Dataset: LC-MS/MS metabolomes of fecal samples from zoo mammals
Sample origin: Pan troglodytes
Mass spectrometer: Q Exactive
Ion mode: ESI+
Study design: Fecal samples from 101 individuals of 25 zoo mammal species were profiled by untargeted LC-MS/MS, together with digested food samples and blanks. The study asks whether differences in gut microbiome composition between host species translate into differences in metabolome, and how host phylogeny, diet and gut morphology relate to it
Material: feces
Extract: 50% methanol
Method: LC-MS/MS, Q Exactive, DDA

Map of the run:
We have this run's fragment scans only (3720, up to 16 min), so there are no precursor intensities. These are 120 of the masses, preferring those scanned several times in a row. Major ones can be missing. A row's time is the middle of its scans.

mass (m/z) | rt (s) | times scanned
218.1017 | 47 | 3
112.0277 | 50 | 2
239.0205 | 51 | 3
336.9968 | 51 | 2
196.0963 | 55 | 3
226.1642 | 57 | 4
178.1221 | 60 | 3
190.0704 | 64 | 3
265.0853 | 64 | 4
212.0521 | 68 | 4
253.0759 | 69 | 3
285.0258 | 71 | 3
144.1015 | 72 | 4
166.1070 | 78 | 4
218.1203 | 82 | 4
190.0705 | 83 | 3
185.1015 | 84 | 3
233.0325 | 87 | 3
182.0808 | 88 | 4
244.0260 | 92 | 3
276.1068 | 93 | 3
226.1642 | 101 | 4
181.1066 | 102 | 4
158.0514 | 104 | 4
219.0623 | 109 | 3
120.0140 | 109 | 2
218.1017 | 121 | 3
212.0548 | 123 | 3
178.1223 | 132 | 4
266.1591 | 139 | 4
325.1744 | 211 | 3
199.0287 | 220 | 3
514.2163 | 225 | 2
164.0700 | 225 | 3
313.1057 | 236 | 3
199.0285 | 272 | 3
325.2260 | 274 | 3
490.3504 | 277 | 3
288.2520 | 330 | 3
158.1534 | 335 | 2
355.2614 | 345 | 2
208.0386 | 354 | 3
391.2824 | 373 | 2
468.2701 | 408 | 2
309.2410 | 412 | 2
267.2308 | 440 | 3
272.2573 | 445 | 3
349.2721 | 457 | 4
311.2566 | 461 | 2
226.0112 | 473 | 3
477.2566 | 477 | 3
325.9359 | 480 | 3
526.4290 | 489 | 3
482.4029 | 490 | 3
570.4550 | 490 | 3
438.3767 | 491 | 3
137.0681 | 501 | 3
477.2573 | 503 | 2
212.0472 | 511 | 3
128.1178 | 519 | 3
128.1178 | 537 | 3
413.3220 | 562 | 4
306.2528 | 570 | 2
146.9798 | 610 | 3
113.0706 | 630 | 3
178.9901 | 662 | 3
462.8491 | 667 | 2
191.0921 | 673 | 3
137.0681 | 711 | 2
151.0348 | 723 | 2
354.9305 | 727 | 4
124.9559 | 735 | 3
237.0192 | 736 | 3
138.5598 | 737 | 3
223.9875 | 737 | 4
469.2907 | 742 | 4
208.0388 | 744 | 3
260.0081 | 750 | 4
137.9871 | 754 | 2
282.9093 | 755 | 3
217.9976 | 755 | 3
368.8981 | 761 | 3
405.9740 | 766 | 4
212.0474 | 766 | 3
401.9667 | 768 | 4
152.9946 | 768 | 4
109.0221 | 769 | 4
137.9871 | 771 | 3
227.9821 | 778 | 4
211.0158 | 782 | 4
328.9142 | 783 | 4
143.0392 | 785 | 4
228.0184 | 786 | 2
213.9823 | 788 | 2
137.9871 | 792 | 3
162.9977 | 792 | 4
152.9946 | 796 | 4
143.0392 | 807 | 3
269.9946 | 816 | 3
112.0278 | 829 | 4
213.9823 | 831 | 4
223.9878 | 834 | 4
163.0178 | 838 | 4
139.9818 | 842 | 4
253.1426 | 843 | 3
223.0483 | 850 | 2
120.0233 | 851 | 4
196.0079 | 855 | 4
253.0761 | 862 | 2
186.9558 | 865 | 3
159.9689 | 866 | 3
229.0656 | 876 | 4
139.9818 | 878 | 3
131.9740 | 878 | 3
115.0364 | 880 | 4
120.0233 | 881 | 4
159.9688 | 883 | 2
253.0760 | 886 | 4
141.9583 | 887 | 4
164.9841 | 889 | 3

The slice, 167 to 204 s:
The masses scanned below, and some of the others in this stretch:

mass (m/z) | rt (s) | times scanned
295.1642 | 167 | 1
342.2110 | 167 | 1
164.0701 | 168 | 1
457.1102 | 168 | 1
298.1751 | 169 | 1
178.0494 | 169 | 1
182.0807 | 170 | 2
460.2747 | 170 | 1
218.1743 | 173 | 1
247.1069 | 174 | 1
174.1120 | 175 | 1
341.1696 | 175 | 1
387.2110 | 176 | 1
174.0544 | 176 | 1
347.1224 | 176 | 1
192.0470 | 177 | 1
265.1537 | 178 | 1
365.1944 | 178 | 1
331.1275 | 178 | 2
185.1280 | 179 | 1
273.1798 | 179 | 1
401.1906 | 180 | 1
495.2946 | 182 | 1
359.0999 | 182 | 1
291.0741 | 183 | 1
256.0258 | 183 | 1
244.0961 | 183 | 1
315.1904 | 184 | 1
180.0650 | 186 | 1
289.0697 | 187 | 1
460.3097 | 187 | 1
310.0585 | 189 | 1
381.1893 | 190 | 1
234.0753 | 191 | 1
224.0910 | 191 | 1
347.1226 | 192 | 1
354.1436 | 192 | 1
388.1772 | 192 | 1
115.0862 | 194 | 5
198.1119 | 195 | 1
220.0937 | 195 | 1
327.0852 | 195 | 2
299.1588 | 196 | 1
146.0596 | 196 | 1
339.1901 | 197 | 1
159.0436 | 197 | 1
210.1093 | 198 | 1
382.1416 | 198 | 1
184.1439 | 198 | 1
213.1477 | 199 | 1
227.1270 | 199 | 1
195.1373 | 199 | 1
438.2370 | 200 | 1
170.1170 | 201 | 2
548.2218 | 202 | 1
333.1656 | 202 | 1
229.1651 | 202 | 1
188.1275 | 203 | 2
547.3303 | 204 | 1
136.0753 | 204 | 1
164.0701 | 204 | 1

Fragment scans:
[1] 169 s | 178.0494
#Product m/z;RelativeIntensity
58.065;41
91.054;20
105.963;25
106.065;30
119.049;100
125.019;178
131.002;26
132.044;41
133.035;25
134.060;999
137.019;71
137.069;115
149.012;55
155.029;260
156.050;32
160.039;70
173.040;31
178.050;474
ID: Composition C9H8NO3+; not identified further. Another ion of the same compound would help confirm this. Estimated probability 0.94.
Annotated peaks: m/z 119.049 C8H7O+; m/z 132.044 C8H6NO+; m/z 134.060 C8H8NO+; m/z 160.039 C9H6NO2+; m/z 178.050 C9H8NO3+ (precursor)

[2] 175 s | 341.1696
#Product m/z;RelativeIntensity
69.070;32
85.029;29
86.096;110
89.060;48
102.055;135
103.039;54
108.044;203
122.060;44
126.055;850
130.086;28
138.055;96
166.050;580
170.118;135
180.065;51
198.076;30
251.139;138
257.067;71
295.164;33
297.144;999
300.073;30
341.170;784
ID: Composition C16H25N2O6+; not identified further. Estimated probability 0.96. Class: Carboxylic acids and derivatives.
Annotated peaks: m/z 86.096 C5H12N+; m/z 89.060 C4H9O2+; m/z 102.055 C4H8NO2+; m/z 103.039 C4H7O3+; m/z 108.044 C6H6NO+; m/z 122.060 C7H8NO+; m/z 126.055 C6H8NO2+; m/z 138.055 C7H8NO2+; m/z 166.050 C8H8NO3+; m/z 170.118 C9H16NO2+; m/z 180.065 C9H10NO3+; m/z 251.139 C13H19N2O3+; m/z 297.144 C14H21N2O5+; m/z 341.170 C16H25N2O6+ (precursor)

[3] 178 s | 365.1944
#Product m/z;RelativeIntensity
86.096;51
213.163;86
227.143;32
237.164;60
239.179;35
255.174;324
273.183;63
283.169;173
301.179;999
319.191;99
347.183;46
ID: C20H29O6+; most likely C20H28O6 as [M+H]+. No structure assigned. Estimated probability 0.94.
Candidates for C20H28O6 [M+H]+, with the chance of each: Gibberellin A100, C=C1C(O)C23CC1(O)CCC2C1(C)CCCC(C)(C(=O)O)C1C3C(=O)O 0.06; C=C1CC23CC1(O)CC(O)C2C1(C)CCCC(C)(C(=O)O)C1C3C(=O)O 0.05; gibberellin A18, C=C1CC23CC1(O)CCC2C1(C)CCC(O)C(C)(C(=O)O)C1C3C(=O)O 0.04; none of these 0.85
Annotated peaks: m/z 213.163 C16H21+; m/z 237.164 C18H21+; m/z 255.174 C18H23O+; m/z 283.169 C19H23O2+; m/z 301.179 C19H25O3+; m/z 319.191 C19H27O4+

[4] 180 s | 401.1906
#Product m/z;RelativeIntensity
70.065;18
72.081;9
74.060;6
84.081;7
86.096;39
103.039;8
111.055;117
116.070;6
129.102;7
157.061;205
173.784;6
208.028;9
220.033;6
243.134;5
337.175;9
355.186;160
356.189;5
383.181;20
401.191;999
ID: Tentative composition C18H29N2O8+. Estimated probability 0.73.
Annotated peaks: m/z 70.065 C4H8N+; m/z 72.081 C4H10N+; m/z 86.096 C5H12N+; m/z 111.055 C5H7N2O+; m/z 157.061 C6H9N2O3+; m/z 337.175 C17H25N2O5+; m/z 355.186 C17H27N2O6+; m/z 383.181 C18H27N2O7+; m/z 401.191 C18H29N2O8+ (precursor)

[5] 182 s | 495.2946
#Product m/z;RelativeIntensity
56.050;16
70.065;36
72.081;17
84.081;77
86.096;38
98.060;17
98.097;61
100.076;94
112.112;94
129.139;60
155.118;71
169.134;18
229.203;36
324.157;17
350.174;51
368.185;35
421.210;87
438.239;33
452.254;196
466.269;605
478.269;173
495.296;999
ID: C28H39N4O4+; most likely C28H38N4O4 as [M+H]+. No structure assigned. Estimated probability 0.97. Class: Macrolactams.
Candidates for C28H38N4O4 [M+H]+, with the chance of each: O=C1CC2NCCCNCCCCN(CCCN1)C(=O)CCc1ccc(O)c(c1)Oc1ccc2cc1 (in silico) 0.18; none of these 0.82
Annotated peaks: m/z 70.065 C4H8N+; m/z 84.081 C5H10N+; m/z 86.096 C5H12N+; m/z 98.097 C6H12N+; m/z 100.076 C5H10NO+; m/z 112.112 C7H14N+; m/z 129.139 C7H17N2+; m/z 155.118 C8H15N2O+; m/z 229.203 C11H25N4O+; m/z 350.174 C22H24NO3+; m/z 368.185 C22H26NO4+; m/z 421.210 C25H29N2O4+; m/z 438.239 C25H32N3O4+; m/z 452.254 C26H34N3O4+; m/z 466.269 C27H36N3O4+; m/z 478.269 C28H36N3O4+; m/z 495.296 C28H39N4O4+ (precursor)

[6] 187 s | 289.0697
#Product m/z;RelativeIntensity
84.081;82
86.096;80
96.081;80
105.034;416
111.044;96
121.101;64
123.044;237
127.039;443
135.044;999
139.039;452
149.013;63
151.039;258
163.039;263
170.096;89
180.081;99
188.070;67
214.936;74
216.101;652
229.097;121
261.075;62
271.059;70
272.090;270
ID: C15H13O6+; most likely C15H12O6 as [M+H]+. No structure assigned. Estimated probability 0.94.
Candidates for C15H12O6 [M+H]+, with the chance of each: 2-(2,6-dihydroxyphenyl)-5,7-dihydroxy-4H-chromen-3-one, O=C1Cc2c(O)cc(O)cc2OC1c1c(O)cccc1O 0.06; Oc1ccc2c(c1)OC1c3c(O)cc(O)cc3OC2C1O 0.05; none of these 0.89
Annotated peaks: m/z 105.034 C7H5O+; m/z 111.044 C6H7O2+; m/z 123.044 C7H7O2+; m/z 127.039 C6H7O3+; m/z 135.044 C8H7O2+; m/z 139.039 C7H7O3+; m/z 151.039 C8H7O3+; m/z 163.039 C9H7O3+; m/z 261.075 C14H13O5+

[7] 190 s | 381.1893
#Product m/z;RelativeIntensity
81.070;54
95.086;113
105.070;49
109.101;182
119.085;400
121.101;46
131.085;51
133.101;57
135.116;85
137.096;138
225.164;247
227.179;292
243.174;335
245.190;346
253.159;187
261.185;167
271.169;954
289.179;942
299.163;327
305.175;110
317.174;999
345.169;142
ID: C20H29O7+; most likely C20H28O7 as [M+H]+. No structure assigned. Estimated probability 0.83.
Annotated peaks: m/z 81.070 C6H9+; m/z 95.086 C7H11+; m/z 105.070 C8H9+; m/z 109.101 C8H13+; m/z 119.085 C9H11+; m/z 121.101 C9H13+; m/z 131.085 C10H11+; m/z 133.101 C10H13+; m/z 135.116 C10H15+; m/z 137.096 C9H13O+; m/z 225.164 C17H21+; m/z 227.179 C17H23+; m/z 243.174 C17H23O+; m/z 245.190 C17H25O+; m/z 253.159 C18H21O+; m/z 261.185 C17H25O2+; m/z 271.169 C18H23O2+; m/z 289.179 C18H25O3+; m/z 299.163 C19H23O3+; m/z 305.175 C18H25O4+; m/z 317.174 C19H25O4+; m/z 345.169 C20H25O5+

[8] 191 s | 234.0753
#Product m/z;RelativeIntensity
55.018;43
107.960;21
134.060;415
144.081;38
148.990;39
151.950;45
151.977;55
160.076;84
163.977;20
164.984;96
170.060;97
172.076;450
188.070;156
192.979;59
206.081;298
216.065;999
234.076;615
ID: Composition C12H12NO4+; not identified further. Estimated probability 0.99.
Annotated peaks: m/z 55.018 C3H3O+; m/z 134.060 C8H8NO+; m/z 160.076 C10H10NO+; m/z 170.060 C11H8NO+; m/z 172.076 C11H10NO+; m/z 188.070 C11H10NO2+; m/z 206.081 C11H12NO3+; m/z 216.065 C12H10NO3+; m/z 234.076 C12H12NO4+ (precursor)

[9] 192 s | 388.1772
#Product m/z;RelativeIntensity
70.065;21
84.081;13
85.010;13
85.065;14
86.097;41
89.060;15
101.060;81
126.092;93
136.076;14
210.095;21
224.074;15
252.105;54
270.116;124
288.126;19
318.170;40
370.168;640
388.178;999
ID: Tentative composition C18H30NO6S+. Estimated probability 0.65.
Annotated peaks: m/z 86.097 C5H12N+; m/z 101.060 C5H9O2+; m/z 126.092 C7H12NO+; m/z 252.105 C13H18NO2S+; m/z 270.116 C13H20NO3S+; m/z 318.170 C18H24NO4+; m/z 370.168 C18H28NO5S+; m/z 388.178 C18H30NO6S+ (precursor)

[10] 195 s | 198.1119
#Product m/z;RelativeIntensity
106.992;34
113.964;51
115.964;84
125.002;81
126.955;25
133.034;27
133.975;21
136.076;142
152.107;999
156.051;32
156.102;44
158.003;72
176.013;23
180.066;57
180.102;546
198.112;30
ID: Tentative composition C10H16NO3+. This scan alone may not settle the call. Estimated probability 0.79.
Annotated peaks: m/z 136.076 C8H10NO+; m/z 152.107 C9H14NO+; m/z 156.102 C8H14NO2+; m/z 180.102 C10H14NO2+; m/z 198.112 C10H16NO3+ (precursor)

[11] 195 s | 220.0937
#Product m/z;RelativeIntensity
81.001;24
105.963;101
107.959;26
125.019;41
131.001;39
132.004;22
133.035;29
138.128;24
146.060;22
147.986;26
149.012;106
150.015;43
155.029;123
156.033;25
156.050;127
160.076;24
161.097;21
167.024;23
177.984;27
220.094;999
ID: Tentative composition C10H15NNaO3+. Another ion of the same compound would help confirm this.

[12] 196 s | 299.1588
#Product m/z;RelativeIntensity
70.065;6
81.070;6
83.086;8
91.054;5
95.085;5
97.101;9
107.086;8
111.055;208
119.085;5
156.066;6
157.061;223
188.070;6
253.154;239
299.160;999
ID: Tentative composition C14H23N2O5+. Estimated probability 0.73.
Annotated peaks: m/z 111.055 C5H7N2O+; m/z 157.061 C6H9N2O3+; m/z 253.154 C13H21N2O3+; m/z 299.160 C14H23N2O5+ (precursor)

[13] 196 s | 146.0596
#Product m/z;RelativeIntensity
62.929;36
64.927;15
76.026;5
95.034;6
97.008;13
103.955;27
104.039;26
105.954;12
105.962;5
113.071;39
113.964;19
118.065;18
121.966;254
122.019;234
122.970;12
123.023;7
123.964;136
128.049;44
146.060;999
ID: Tentative composition C9H8NO+. May be an in-source fragment.

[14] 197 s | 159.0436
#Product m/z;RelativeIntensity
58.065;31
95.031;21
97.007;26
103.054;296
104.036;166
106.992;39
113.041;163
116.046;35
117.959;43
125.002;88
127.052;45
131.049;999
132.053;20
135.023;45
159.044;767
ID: Composition C10H7O2+; not identified further. Estimated probability 0.96.
Annotated peaks: m/z 103.054 C8H7+; m/z 131.049 C9H7O+; m/z 159.044 C10H7O2+ (precursor)

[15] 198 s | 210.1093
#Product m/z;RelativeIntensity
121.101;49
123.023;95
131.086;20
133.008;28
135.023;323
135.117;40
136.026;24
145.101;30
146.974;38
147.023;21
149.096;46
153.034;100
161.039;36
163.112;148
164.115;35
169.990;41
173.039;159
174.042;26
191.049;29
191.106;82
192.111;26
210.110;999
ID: Composition C9H17NNaO3+; not identified further. Another ion of the same compound would help confirm this.

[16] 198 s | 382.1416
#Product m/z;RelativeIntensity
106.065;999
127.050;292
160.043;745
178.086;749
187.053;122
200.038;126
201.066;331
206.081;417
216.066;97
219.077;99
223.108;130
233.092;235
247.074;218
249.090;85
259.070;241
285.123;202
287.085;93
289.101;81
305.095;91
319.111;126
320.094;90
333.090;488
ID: C17H24N3O5S+; most likely C17H23N3O5S as [M+H]+. No structure assigned. Estimated probability 0.81. Class: Carboxylic acids and derivatives.
Candidates for C17H23N3O5S [M+H]+, with the chance of each: COC(=O)C(NC(=O)C(N)c1ccccc1)C1NC(C(=O)O)C(C)(C)S1 (in silico) 0.14; none of these 0.86
Annotated peaks: m/z 106.065 C7H8N+; m/z 127.050 C5H7N2O2+; m/z 160.043 C6H10NO2S+; m/z 178.086 C10H12NO2+; m/z 200.038 C8H10NO3S+; m/z 201.066 C11H9N2O2+; m/z 206.081 C11H12NO3+; m/z 219.077 C11H11N2O3+; m/z 223.108 C11H15N2O3+; m/z 233.092 C12H13N2O3+; m/z 247.074 C9H15N2O4S+; m/z 249.090 C9H17N2O4S+; m/z 285.123 C16H17N2O3+; m/z 287.085 C15H15N2O2S+; m/z 289.101 C15H17N2O2S+; m/z 305.095 C15H17N2O3S+; m/z 319.111 C16H19N2O3S+; m/z 320.094 C16H18NO4S+; m/z 333.090 C16H17N2O4S+

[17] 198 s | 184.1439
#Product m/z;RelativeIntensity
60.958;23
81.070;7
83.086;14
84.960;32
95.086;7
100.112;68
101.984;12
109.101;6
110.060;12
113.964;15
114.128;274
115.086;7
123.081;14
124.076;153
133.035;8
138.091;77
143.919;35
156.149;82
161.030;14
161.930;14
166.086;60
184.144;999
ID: C9H18N3O+; most likely C9H17N3O as [M+H]+. No structure assigned. Estimated probability 0.85. Class: Carboxylic acids and derivatives.
Candidates for C9H17N3O [M+H]+, with the chance of each: CCCCCC1C(=O)N=C(N)N1C (in silico) 0.16; none of these 0.84
Annotated peaks: m/z 83.086 C6H11+; m/z 100.112 C6H14N+; m/z 110.060 C6H8NO+; m/z 114.128 C7H16N+; m/z 123.081 C8H11O+; m/z 124.076 C7H10NO+; m/z 138.091 C8H12NO+; m/z 156.149 C8H18N3+; m/z 184.144 C9H18N3O+ (precursor)

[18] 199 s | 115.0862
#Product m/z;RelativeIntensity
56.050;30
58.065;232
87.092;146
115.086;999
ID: [M+H]+ of C5H10N2O; best candidate, uncertain: 1,3-Dimethyl-2-imidazolidinone, CN1CCN(C)C1=O. Estimated probability 0.68.
Candidates for C5H10N2O [M+H]+, with the chance of each: 1,3-Dimethyl-2-imidazolidinone, CN1CCN(C)C1=O 0.68; 1-methylpiperazin-2-one, CN1CCNCC1=O 0.07; none of these 0.25
Annotated peaks: m/z 56.050 C3H6N+; m/z 58.065 C3H8N+; m/z 87.092 C4H11N2+; m/z 115.086 C5H11N2O+ (precursor)

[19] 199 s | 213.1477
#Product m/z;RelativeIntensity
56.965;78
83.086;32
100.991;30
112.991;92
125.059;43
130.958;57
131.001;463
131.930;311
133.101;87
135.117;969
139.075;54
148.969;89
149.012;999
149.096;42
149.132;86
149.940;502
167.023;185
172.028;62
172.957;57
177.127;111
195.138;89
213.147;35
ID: C12H21O3+; most likely C12H20O3 as [M+H]+. No structure assigned. Some main peaks are unassigned, so the spectrum may be mixed.

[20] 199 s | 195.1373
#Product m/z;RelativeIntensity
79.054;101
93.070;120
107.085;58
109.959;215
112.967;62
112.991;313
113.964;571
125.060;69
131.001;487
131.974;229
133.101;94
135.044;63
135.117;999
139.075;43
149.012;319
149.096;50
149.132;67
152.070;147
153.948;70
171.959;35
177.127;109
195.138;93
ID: Appears at about the same time as scan 19, and the two masses fit one molecule, C12H20O3, as [M+H]+ there and [M+H-H2O]+ here. So this ion is probably C12H19O2+.

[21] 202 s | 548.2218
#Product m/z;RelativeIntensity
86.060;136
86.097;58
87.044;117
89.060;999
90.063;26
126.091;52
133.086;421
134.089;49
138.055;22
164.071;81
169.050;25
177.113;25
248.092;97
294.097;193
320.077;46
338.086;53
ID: Likely N-Phenylacetylglutamic acid, O=C(O)CCC(NC(=O)Cc1ccccc1)C(=O)O (C13H15NO5, [2M+NH4]+). Estimated probability 0.79. Class: Carboxylic acids and derivatives. Another ion of the same compound would help confirm this.
Annotated peaks: m/z 86.060 C4H8NO+; m/z 86.097 C5H12N+; m/z 87.044 C4H7O2+; m/z 89.060 C4H9O2+; m/z 126.091 C7H12NO+; m/z 133.086 C6H13O3+; m/z 164.071 C9H10NO2+; m/z 248.092 C13H14NO4+; m/z 294.097 C14H16NO6+; m/z 320.077 C15H14NO7+; m/z 338.086 C15H16NO8+

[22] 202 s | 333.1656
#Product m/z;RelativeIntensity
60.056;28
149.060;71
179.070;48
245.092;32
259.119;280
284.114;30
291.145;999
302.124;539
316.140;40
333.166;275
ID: Tentative composition C17H26NaO5+. Another ion of the same compound would help confirm this. Some main peaks are unassigned, so the spectrum may be mixed.

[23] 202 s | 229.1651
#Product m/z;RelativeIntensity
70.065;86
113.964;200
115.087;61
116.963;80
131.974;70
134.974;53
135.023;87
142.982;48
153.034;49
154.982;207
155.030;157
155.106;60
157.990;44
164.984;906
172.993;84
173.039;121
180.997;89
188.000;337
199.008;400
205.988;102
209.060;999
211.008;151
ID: Tentative composition C10H21N4O2+. This spectrum alone may not be enough to confirm it. Some main peaks are unassigned, so the spectrum may be mixed.

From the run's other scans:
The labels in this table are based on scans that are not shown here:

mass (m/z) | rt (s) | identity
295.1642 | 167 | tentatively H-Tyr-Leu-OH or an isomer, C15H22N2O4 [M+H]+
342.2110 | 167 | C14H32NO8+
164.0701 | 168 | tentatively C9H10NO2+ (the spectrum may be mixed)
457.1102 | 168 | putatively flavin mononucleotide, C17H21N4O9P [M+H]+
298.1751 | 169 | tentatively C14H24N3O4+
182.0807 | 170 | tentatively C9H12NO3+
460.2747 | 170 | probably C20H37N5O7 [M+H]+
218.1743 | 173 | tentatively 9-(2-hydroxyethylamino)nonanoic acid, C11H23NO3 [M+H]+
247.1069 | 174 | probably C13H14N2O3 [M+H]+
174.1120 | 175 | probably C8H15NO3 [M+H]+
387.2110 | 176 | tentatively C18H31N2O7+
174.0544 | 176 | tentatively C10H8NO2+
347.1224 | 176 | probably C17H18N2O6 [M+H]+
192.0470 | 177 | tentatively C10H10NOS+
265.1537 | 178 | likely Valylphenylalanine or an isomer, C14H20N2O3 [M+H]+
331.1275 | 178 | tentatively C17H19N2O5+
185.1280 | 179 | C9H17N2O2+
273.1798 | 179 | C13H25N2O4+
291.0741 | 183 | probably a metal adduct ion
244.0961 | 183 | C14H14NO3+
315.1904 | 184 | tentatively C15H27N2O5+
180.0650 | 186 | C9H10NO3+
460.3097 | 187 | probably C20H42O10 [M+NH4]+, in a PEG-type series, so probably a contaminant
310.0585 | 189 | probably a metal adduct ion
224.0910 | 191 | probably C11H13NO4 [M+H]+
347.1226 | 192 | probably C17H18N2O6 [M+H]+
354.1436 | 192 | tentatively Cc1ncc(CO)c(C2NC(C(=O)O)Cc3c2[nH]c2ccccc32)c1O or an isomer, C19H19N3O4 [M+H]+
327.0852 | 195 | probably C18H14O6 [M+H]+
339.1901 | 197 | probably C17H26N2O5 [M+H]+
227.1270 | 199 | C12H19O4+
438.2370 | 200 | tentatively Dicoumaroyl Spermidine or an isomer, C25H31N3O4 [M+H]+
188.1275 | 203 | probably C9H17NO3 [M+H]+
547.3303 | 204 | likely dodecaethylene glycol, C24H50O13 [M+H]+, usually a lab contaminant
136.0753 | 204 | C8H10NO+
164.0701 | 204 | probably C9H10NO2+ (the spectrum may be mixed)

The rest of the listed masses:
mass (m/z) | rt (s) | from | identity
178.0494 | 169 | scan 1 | probably C9H8NO3+
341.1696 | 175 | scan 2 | C16H25N2O6+
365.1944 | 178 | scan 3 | probably C20H28O6 [M+H]+
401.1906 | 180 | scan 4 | tentatively C18H29N2O8+
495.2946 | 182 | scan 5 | probably C28H38N4O4 [M+H]+
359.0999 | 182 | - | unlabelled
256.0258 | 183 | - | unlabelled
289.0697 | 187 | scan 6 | probably C15H12O6 [M+H]+
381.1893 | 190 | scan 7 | probably C20H28O7 [M+H]+
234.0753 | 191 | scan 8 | C12H12NO4+
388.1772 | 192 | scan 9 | tentatively C18H30NO6S+
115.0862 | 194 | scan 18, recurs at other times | tentatively 1,3-Dimethyl-2-imidazolidinone, C5H10N2O [M+H]+ (perhaps background, or a peak's tail)
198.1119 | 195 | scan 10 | tentatively C10H16NO3+
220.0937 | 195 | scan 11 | tentatively C10H15NNaO3+
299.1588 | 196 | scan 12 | tentatively C14H23N2O5+
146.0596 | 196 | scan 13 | tentatively C9H8NO+
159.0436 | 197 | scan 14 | C10H7O2+
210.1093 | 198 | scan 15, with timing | probably [M+Na]+ of the molecule that gives 188.1275 (C9H17NO3)
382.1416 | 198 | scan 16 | probably C17H23N3O5S [M+H]+
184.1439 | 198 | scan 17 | probably C9H17N3O [M+H]+
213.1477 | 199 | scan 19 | probably C12H20O3 [M+H]+ (the spectrum may be mixed)
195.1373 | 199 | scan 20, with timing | probably [M+H-H2O]+ of the molecule that gives 213.1477 (C12H20O3)
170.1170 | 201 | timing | probably [M+H-H2O]+ of the molecule that gives 188.1275 (C9H17NO3)
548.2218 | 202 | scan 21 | likely N-Phenylacetylglutamic acid, C13H15NO5 [2M+NH4]+
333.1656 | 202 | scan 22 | tentatively C17H26NaO5+ (the spectrum may be mixed)
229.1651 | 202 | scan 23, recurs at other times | tentatively C10H21N4O2+ (the spectrum may be mixed) (perhaps background, or a peak's tail)

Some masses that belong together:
- At 199 s, 2 masses probably come from one molecule, C12H20O3: 213.1477 [M+H]+ and 195.1373 [M+H-H2O]+.
- At 203 s, 3 masses probably come from one molecule, C9H17NO3: 188.1275 [M+H]+, 210.1093 [M+Na]+ and 170.1170 [M+H-H2O]+.